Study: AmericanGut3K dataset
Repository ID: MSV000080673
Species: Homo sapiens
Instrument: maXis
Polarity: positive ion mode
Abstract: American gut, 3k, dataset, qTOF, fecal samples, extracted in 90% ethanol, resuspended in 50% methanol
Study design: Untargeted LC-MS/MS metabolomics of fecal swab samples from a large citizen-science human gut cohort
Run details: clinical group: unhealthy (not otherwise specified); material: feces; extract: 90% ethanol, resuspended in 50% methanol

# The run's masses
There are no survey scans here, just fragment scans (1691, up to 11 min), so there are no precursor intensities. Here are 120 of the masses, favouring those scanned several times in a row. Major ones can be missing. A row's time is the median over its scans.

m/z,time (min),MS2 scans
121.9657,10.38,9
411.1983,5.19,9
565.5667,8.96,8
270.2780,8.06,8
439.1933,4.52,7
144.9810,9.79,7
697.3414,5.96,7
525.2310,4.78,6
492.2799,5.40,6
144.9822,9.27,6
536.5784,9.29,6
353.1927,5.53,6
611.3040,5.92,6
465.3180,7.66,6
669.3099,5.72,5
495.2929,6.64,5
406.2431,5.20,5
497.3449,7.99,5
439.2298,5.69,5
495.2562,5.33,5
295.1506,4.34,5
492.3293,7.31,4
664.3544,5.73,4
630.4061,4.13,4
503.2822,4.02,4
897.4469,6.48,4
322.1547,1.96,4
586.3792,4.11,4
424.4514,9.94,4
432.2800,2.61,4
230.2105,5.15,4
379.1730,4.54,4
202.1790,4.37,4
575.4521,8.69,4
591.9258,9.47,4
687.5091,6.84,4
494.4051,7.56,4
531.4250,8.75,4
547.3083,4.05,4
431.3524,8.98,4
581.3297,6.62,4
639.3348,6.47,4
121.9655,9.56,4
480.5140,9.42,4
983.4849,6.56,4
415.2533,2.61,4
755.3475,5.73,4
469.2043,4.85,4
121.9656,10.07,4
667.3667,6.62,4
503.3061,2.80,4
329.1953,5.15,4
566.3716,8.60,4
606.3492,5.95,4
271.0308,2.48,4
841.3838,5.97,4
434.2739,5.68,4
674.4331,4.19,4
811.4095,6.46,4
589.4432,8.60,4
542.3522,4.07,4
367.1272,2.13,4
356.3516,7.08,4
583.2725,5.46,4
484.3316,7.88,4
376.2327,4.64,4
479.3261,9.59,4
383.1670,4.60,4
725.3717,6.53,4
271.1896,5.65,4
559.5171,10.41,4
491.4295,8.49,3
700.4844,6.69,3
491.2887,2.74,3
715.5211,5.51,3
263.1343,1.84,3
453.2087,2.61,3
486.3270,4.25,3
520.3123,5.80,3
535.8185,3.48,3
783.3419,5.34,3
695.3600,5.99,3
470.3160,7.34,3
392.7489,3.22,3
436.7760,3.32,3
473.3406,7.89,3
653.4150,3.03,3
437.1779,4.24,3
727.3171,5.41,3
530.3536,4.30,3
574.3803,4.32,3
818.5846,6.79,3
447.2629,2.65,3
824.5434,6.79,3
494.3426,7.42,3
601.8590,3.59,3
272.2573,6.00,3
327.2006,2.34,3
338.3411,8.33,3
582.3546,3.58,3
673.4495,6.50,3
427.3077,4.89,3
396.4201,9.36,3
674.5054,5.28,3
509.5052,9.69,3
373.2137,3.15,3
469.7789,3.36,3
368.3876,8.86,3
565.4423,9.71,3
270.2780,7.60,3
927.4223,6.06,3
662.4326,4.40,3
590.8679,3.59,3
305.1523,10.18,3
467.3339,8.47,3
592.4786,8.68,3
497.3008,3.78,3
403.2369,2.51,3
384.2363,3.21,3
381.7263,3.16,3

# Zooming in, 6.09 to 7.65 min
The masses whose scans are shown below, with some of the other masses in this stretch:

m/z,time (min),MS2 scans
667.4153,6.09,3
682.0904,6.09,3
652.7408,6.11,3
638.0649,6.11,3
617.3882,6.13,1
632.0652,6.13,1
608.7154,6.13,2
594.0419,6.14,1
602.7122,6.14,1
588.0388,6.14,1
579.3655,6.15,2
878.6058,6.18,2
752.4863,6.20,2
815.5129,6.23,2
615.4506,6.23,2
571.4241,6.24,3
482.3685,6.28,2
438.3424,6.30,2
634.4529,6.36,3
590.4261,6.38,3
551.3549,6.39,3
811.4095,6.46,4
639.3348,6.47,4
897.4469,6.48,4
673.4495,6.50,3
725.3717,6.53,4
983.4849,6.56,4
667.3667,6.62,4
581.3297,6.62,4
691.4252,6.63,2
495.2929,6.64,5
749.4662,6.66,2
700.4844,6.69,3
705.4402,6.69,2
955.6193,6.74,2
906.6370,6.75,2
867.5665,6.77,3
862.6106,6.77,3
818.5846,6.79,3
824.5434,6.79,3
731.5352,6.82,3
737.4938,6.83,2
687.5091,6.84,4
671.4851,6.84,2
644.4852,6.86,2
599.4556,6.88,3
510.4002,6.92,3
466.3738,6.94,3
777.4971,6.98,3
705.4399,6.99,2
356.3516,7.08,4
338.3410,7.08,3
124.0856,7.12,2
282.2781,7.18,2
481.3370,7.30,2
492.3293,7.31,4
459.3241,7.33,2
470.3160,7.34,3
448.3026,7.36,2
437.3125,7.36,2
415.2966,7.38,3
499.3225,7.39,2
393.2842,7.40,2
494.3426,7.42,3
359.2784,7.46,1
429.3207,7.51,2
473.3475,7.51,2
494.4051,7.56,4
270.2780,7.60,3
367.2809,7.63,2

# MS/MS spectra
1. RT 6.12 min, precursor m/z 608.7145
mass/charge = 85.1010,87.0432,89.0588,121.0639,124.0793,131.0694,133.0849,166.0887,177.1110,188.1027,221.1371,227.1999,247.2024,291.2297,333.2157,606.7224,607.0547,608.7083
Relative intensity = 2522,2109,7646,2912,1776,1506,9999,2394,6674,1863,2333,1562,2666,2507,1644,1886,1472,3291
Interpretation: Fragments with one fitting formula: 89.0588 C4H9O2+, 87.0432 C4H7O2+, 85.1010 C6H13+. Commonly read as 89.0588 (polyethylene glycol unit), though other structures fit.

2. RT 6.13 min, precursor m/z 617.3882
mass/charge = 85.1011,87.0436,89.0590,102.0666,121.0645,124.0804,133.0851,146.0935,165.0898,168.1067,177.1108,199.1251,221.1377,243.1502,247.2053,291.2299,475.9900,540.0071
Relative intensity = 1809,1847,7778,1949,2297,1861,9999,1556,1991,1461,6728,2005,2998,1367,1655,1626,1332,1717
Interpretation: Fragments with one fitting formula: 89.0590 C4H9O2+, 87.0436 C4H7O2+, 85.1011 C6H13+. Commonly read as 89.0590 (polyethylene glycol unit), though other structures fit.

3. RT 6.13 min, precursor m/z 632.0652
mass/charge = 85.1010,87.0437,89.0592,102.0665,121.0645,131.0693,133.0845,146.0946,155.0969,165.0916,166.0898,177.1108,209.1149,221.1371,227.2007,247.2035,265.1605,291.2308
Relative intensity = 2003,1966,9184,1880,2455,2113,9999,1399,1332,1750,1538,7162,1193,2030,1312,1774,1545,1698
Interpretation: Fragments with one fitting formula: 165.0916 C10H13O2+, 89.0592 C4H9O2+, 87.0437 C4H7O2+, 85.1010 C6H13+. Commonly read as 89.0592 (polyethylene glycol unit), though other structures fit.

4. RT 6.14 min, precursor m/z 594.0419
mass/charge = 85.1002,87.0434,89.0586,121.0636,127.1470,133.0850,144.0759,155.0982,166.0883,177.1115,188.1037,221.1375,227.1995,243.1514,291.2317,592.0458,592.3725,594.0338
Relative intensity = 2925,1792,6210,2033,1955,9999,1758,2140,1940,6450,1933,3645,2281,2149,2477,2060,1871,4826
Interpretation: Fragments with one fitting formula: 144.0759 C5H10N3O2+, 127.1470 C9H19+, 89.0586 C4H9O2+, 87.0434 C4H7O2+, 85.1002 C6H13+. Commonly read as 89.0586 (polyethylene glycol unit), though other structures fit.

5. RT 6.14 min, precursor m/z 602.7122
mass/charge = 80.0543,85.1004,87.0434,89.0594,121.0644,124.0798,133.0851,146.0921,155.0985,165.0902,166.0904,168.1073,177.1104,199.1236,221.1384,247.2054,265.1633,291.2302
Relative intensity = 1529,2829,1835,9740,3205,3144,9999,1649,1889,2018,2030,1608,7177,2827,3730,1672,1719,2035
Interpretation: Fragments with one fitting formula: 89.0594 C4H9O2+, 87.0434 C4H7O2+, 85.1004 C6H13+. Commonly read as 89.0594 (polyethylene glycol unit), though other structures fit.

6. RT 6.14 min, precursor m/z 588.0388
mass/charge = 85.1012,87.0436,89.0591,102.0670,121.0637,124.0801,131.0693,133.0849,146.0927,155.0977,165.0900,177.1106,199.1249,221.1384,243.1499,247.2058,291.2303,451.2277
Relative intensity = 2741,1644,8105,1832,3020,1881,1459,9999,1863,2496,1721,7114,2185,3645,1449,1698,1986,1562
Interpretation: Fragments with one fitting formula: 89.0591 C4H9O2+, 87.0436 C4H7O2+, 85.1012 C6H13+. Commonly read as 89.0591 (polyethylene glycol unit), though other structures fit.

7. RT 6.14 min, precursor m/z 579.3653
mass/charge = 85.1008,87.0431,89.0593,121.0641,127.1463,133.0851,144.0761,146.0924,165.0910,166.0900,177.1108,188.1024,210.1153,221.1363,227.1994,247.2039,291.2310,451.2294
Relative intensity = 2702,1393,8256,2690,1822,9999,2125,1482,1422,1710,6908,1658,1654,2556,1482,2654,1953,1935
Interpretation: Fragments with one fitting formula: 144.0761 C5H10N3O2+, 89.0593 C4H9O2+, 87.0431 C4H7O2+, 85.1008 C6H13+. Commonly read as 89.0593 (polyethylene glycol unit), though other structures fit.

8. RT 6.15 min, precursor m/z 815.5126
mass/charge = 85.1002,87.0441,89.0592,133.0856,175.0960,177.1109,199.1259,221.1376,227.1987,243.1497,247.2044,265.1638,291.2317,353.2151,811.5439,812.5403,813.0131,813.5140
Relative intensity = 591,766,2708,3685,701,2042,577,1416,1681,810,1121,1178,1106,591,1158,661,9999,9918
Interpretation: Fragments with one fitting formula: 89.0592 C4H9O2+, 87.0441 C4H7O2+, 85.1002 C6H13+. Commonly read as 89.0592 (polyethylene glycol unit), though other structures fit.

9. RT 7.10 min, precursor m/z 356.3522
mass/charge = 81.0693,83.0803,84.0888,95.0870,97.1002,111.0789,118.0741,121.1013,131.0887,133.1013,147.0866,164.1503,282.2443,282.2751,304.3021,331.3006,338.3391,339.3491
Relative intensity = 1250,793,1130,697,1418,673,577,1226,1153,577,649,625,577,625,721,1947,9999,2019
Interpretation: Likely formula C22H45NO2 ([M+H]+, ion C22H46NO2+). Confidence 0.81.
Peak assignments: 81.0693: C6H9+ | 97.1002: C7H13+ | 121.1013: C9H13+ | 133.1013: C10H13+ | 338.3391: C22H44NO+ (H2O lost)

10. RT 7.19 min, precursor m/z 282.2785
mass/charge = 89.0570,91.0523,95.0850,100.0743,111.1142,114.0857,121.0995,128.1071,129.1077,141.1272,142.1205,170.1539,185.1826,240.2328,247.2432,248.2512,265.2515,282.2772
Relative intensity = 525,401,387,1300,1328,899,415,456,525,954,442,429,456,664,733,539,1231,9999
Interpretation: Composition C18H36NO+; not identified further.

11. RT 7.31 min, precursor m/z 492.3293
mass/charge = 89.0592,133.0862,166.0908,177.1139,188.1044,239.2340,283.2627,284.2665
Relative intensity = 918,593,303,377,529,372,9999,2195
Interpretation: Ion formula probably C28H46NO6+. A better scan would help confirm this. Confidence 0.72.
Peak assignments: 283.2627: C18H35O2+

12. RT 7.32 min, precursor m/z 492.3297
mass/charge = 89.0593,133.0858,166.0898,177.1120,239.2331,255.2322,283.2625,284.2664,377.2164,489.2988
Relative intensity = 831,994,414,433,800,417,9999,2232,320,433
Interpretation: Ion formula probably C28H46NO6+. A better scan would help confirm this. Confidence 0.74.
Peak assignments: 255.2322: C16H31O2+ | 283.2625: C18H35O2+

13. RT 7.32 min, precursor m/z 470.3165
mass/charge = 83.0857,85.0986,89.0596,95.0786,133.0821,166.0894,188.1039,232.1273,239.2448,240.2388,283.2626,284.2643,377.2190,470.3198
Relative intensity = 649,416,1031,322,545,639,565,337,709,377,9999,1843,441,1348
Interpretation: Fragments with one fitting formula: 89.0596 C4H9O2+, 83.0857 C6H11+.

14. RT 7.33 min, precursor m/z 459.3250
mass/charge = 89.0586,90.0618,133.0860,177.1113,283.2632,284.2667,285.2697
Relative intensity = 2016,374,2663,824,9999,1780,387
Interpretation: Ion formula probably C27H43N2O4+. A better scan would help confirm this. Confidence 0.59.
Peak assignments: 283.2632: C18H35O2+ (C9H8N2O2 lost)

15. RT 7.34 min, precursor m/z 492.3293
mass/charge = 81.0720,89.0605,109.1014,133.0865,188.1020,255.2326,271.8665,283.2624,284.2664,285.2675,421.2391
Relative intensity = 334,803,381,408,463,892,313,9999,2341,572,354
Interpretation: Ion formula probably C28H46NO6+. A better scan would help confirm this. Confidence 0.73.
Peak assignments: 255.2326: C16H31O2+ | 283.2624: C18H35O2+

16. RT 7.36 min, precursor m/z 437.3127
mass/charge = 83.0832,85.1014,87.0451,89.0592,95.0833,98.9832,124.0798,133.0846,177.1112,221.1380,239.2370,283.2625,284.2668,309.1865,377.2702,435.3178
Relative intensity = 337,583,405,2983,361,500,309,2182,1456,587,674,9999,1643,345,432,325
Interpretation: Fragments with one fitting formula: 89.0592 C4H9O2+, 85.1014 C6H13+. Commonly read as 89.0592 (polyethylene glycol unit), though other structures fit.

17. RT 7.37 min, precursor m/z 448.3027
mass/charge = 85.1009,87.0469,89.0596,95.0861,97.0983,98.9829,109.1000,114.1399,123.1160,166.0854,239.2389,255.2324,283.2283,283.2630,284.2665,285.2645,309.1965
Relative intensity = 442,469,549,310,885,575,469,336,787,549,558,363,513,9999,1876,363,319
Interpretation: Ion formula probably C26H42NO5+. A better scan would help confirm this. Confidence 0.83.
Peak assignments: 85.1009: C6H13+ | 109.1000: C8H13+ | 123.1160: C9H15+ | 166.0854: C9H12NO2+ | 283.2630: C18H35O2+ (C8H7NO3 lost)

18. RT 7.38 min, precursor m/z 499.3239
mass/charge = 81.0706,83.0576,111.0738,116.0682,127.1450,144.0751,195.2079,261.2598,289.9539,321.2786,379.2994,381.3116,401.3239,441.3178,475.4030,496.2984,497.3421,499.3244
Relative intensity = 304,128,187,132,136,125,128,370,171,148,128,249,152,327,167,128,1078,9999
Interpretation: Fragments with one fitting formula: 81.0706 C6H9+.

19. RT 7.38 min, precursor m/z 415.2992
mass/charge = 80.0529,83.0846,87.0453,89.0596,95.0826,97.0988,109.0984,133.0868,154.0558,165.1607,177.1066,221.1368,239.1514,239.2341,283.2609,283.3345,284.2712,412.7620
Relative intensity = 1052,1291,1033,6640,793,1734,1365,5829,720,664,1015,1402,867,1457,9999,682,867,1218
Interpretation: Fragments with one fitting formula: 89.0596 C4H9O2+, 83.0846 C6H11+. Commonly read as 89.0596 (polyethylene glycol unit), though other structures fit.

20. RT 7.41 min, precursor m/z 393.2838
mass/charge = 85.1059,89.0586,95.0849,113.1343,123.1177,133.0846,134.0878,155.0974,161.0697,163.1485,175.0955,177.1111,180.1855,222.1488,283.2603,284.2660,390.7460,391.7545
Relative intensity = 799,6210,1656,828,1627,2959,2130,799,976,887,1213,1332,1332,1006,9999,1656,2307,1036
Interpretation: Fragments with one fitting formula: 163.1485 C12H19+, 95.0849 C7H11+, 89.0586 C4H9O2+. Commonly read as 89.0586 (polyethylene glycol unit), though other structures fit.

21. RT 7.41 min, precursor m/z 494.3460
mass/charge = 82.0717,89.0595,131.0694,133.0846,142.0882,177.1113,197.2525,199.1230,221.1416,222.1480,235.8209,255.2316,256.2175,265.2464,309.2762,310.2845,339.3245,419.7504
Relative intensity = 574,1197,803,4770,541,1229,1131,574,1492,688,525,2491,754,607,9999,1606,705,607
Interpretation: Ion formula probably C28H48NO6+. A better scan would help confirm this. Confidence 0.75.
Peak assignments: 131.0694: C6H11O3+ | 221.1416: C13H19NO2+• | 222.1480: C13H20NO2+ | 255.2316: C16H31O2+ | 309.2762: C20H37O2+ (C8H11NO4 lost) | 339.3245: C22H43O2+ (C6H5NO4 lost)

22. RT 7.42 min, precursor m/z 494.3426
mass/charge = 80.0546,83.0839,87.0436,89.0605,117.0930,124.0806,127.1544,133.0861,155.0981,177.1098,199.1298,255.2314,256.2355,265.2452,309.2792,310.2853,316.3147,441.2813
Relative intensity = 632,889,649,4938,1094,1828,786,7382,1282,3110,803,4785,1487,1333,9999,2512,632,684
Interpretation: Fragments with one fitting formula: 133.0861 C6H13O3+, 89.0605 C4H9O2+, 87.0436 C4H7O2+. Commonly read as 133.0861 (polyethylene glycol unit), 89.0605 (polyethylene glycol unit), though other structures fit.

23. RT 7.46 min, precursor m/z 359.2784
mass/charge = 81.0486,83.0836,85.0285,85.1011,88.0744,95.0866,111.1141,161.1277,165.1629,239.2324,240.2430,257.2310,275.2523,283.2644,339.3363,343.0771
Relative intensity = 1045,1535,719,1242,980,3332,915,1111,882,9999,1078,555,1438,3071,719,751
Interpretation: Ion formula probably C20H39O5+. Some main peaks are unassigned, so the spectrum may be mixed.

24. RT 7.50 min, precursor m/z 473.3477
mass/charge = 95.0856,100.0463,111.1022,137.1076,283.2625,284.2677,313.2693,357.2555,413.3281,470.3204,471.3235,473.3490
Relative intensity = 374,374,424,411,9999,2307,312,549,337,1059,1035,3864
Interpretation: Ion formula probably C26H49O7+. A better scan would help confirm this. Confidence 0.77.
Peak assignments: 283.2625: C18H35O2+ (C8H14O5 lost) | 473.3490: C26H49O7+ precursor
Chance of each structure for C26H48O7 [M+H]+: 6-[2-(2-hexadecanoyloxyethoxy)ethoxy]-6-oxohexanoic acid, CCCCCCCCCCCCCCCC(=O)OCCOCCOC(=O)CCCCC(=O)O (in silico) (6%) | bkos#36, CC1OC(OCCCCCCCCCCCCCCCCCC(=O)CC(=O)O)C(O)CC1O (4%) | not listed (90%)

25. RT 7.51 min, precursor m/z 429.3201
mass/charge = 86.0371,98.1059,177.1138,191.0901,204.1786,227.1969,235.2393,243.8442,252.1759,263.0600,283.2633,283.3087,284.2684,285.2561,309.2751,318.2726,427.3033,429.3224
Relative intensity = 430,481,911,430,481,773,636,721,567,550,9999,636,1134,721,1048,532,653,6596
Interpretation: Ion formula probably C24H45O6+. Confidence 0.62.
Peak assignments: 191.0901: C8H15O5+ | 283.2633: C18H35O2+ (C6H10O4 lost) | 285.2561: C21H33+ | 429.3224: C24H45O6+ precursor

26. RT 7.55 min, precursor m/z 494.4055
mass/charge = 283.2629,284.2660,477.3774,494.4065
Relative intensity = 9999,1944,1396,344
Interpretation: Composition C26H56NO7+; not identified further. Some main peaks are unassigned, so the spectrum may be mixed.

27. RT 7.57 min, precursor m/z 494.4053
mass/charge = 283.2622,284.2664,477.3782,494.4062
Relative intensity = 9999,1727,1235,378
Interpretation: Composition C26H56NO7+; not identified further. Some main peaks are unassigned, so the spectrum may be mixed.

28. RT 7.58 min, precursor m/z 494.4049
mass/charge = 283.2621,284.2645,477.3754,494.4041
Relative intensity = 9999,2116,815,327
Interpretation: Composition C26H56NO7+; not identified further. Some main peaks are unassigned, so the spectrum may be mixed.

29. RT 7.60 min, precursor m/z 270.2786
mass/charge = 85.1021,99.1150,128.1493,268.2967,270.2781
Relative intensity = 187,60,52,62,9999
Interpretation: Composition C17H36NO+; not identified further. A better scan would help confirm this.

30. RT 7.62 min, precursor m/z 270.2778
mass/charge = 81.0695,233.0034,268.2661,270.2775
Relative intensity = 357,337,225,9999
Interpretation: Composition C17H36NO+; not identified further. A better scan would help confirm this.

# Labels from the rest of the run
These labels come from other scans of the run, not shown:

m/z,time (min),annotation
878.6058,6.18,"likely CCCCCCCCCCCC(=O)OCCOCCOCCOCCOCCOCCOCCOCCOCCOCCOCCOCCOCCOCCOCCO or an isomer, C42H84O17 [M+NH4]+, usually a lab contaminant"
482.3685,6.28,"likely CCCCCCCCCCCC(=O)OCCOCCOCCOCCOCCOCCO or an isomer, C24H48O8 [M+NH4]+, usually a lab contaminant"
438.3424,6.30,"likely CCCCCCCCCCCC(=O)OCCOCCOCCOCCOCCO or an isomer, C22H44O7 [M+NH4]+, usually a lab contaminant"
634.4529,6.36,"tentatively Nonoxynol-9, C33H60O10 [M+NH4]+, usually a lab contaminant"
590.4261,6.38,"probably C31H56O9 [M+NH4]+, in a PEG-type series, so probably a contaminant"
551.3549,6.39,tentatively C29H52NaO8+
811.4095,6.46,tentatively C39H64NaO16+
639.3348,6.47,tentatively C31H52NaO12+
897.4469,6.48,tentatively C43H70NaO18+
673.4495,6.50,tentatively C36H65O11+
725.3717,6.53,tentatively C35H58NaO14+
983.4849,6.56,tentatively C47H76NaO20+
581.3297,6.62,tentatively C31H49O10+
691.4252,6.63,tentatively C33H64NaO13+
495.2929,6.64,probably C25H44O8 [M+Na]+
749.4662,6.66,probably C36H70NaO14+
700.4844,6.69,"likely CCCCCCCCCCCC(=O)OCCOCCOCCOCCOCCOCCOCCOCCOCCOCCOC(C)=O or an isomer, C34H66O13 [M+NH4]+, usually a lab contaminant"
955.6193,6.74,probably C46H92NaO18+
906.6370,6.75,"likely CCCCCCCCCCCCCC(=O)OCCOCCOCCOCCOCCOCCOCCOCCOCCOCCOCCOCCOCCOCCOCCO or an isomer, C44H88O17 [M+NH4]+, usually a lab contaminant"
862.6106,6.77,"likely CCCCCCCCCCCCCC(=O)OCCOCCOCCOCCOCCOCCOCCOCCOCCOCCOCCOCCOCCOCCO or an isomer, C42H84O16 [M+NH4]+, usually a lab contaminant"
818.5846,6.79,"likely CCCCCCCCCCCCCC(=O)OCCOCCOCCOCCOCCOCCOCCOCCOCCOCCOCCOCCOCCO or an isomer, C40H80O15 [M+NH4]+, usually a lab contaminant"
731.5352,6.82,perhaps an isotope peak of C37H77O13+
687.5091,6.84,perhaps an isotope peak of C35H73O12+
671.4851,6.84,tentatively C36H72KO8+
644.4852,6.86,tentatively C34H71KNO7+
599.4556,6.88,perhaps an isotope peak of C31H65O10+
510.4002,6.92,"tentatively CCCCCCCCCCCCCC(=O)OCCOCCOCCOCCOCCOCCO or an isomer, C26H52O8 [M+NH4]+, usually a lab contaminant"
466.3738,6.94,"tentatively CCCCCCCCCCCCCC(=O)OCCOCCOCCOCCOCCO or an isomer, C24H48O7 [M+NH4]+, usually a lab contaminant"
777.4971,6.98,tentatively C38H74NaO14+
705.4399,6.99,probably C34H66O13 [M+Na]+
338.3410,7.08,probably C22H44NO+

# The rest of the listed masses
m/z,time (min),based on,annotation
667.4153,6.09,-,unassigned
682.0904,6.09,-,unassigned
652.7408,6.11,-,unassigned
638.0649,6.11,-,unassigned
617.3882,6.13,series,"probably a PEG-type polymer or detergent, in a series 44.026 Da apart in neutral mass"
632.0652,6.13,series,"probably a PEG-type polymer or detergent, in a series 44.026 Da apart in neutral mass"
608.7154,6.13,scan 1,unassigned
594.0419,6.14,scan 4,unassigned
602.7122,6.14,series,"probably a PEG-type polymer or detergent, in a series 44.026 Da apart in neutral mass"
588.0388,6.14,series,"probably a PEG-type polymer or detergent, in a series 44.026 Da apart in neutral mass"
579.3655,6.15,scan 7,unassigned
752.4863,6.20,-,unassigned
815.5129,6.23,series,"probably a PEG-type polymer or detergent, in a series 44.026 Da apart in neutral mass"
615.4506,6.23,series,"probably a PEG-type polymer or detergent, in a series 44.026 Da apart in neutral mass"
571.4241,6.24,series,"probably a PEG-type polymer or detergent, in a series 44.026 Da apart in neutral mass"
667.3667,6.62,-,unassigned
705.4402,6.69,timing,"probably [M+Na]+ of the molecule that gives 700.4844 (C34H66O13), usually a lab contaminant"
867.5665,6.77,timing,"probably [M+Na]+ of the molecule that gives 862.6106 (C42H84O16), usually a lab contaminant"
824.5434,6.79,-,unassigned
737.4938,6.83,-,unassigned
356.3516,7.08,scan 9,probably C22H45NO2 [M+H]+
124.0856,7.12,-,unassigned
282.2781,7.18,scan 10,probably C18H36NO+
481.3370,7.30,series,"probably a PEG-type polymer or detergent, in a series 44.026 Da apart in neutral mass"
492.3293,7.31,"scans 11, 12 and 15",tentatively C28H46NO6+
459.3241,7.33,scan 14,tentatively C27H43N2O4+
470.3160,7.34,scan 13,unassigned
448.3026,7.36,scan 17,tentatively C26H42NO5+
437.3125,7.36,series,"probably a PEG-type polymer or detergent, in a series 44.026 Da apart in neutral mass"
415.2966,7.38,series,"probably a PEG-type polymer or detergent, in a series 44.026 Da apart in neutral mass"
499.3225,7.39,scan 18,unassigned
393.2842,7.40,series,"probably a PEG-type polymer or detergent, in a series 44.026 Da apart in neutral mass"
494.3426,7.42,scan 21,tentatively C28H48NO6+
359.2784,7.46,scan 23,tentatively C20H39O5+ (the spectrum may be mixed)
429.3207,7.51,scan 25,tentatively C24H45O6+
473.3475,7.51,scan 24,tentatively C26H49O7+
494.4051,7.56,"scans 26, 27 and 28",probably C26H56NO7+ (the spectrum may be mixed)
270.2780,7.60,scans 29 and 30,probably C17H36NO+
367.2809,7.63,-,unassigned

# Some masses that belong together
- At 6.69 min, 2 masses probably come from one molecule, likely CCCCCCCCCCCC(=O)OCCOCCOCCOCCOCCOCCOCCOCCOCCOCCOC(C)=O or an isomer (C34H66O13), usually a lab contaminant: 700.4844 [M+NH4]+ and 705.4402 [M+Na]+.
- At 6.77 min, 2 masses probably come from one molecule, likely CCCCCCCCCCCCCC(=O)OCCOCCOCCOCCOCCOCCOCCOCCOCCOCCOCCOCCOCCOCCO or an isomer (C42H84O16), usually a lab contaminant: 862.6106 [M+NH4]+ and 867.5665 [M+Na]+.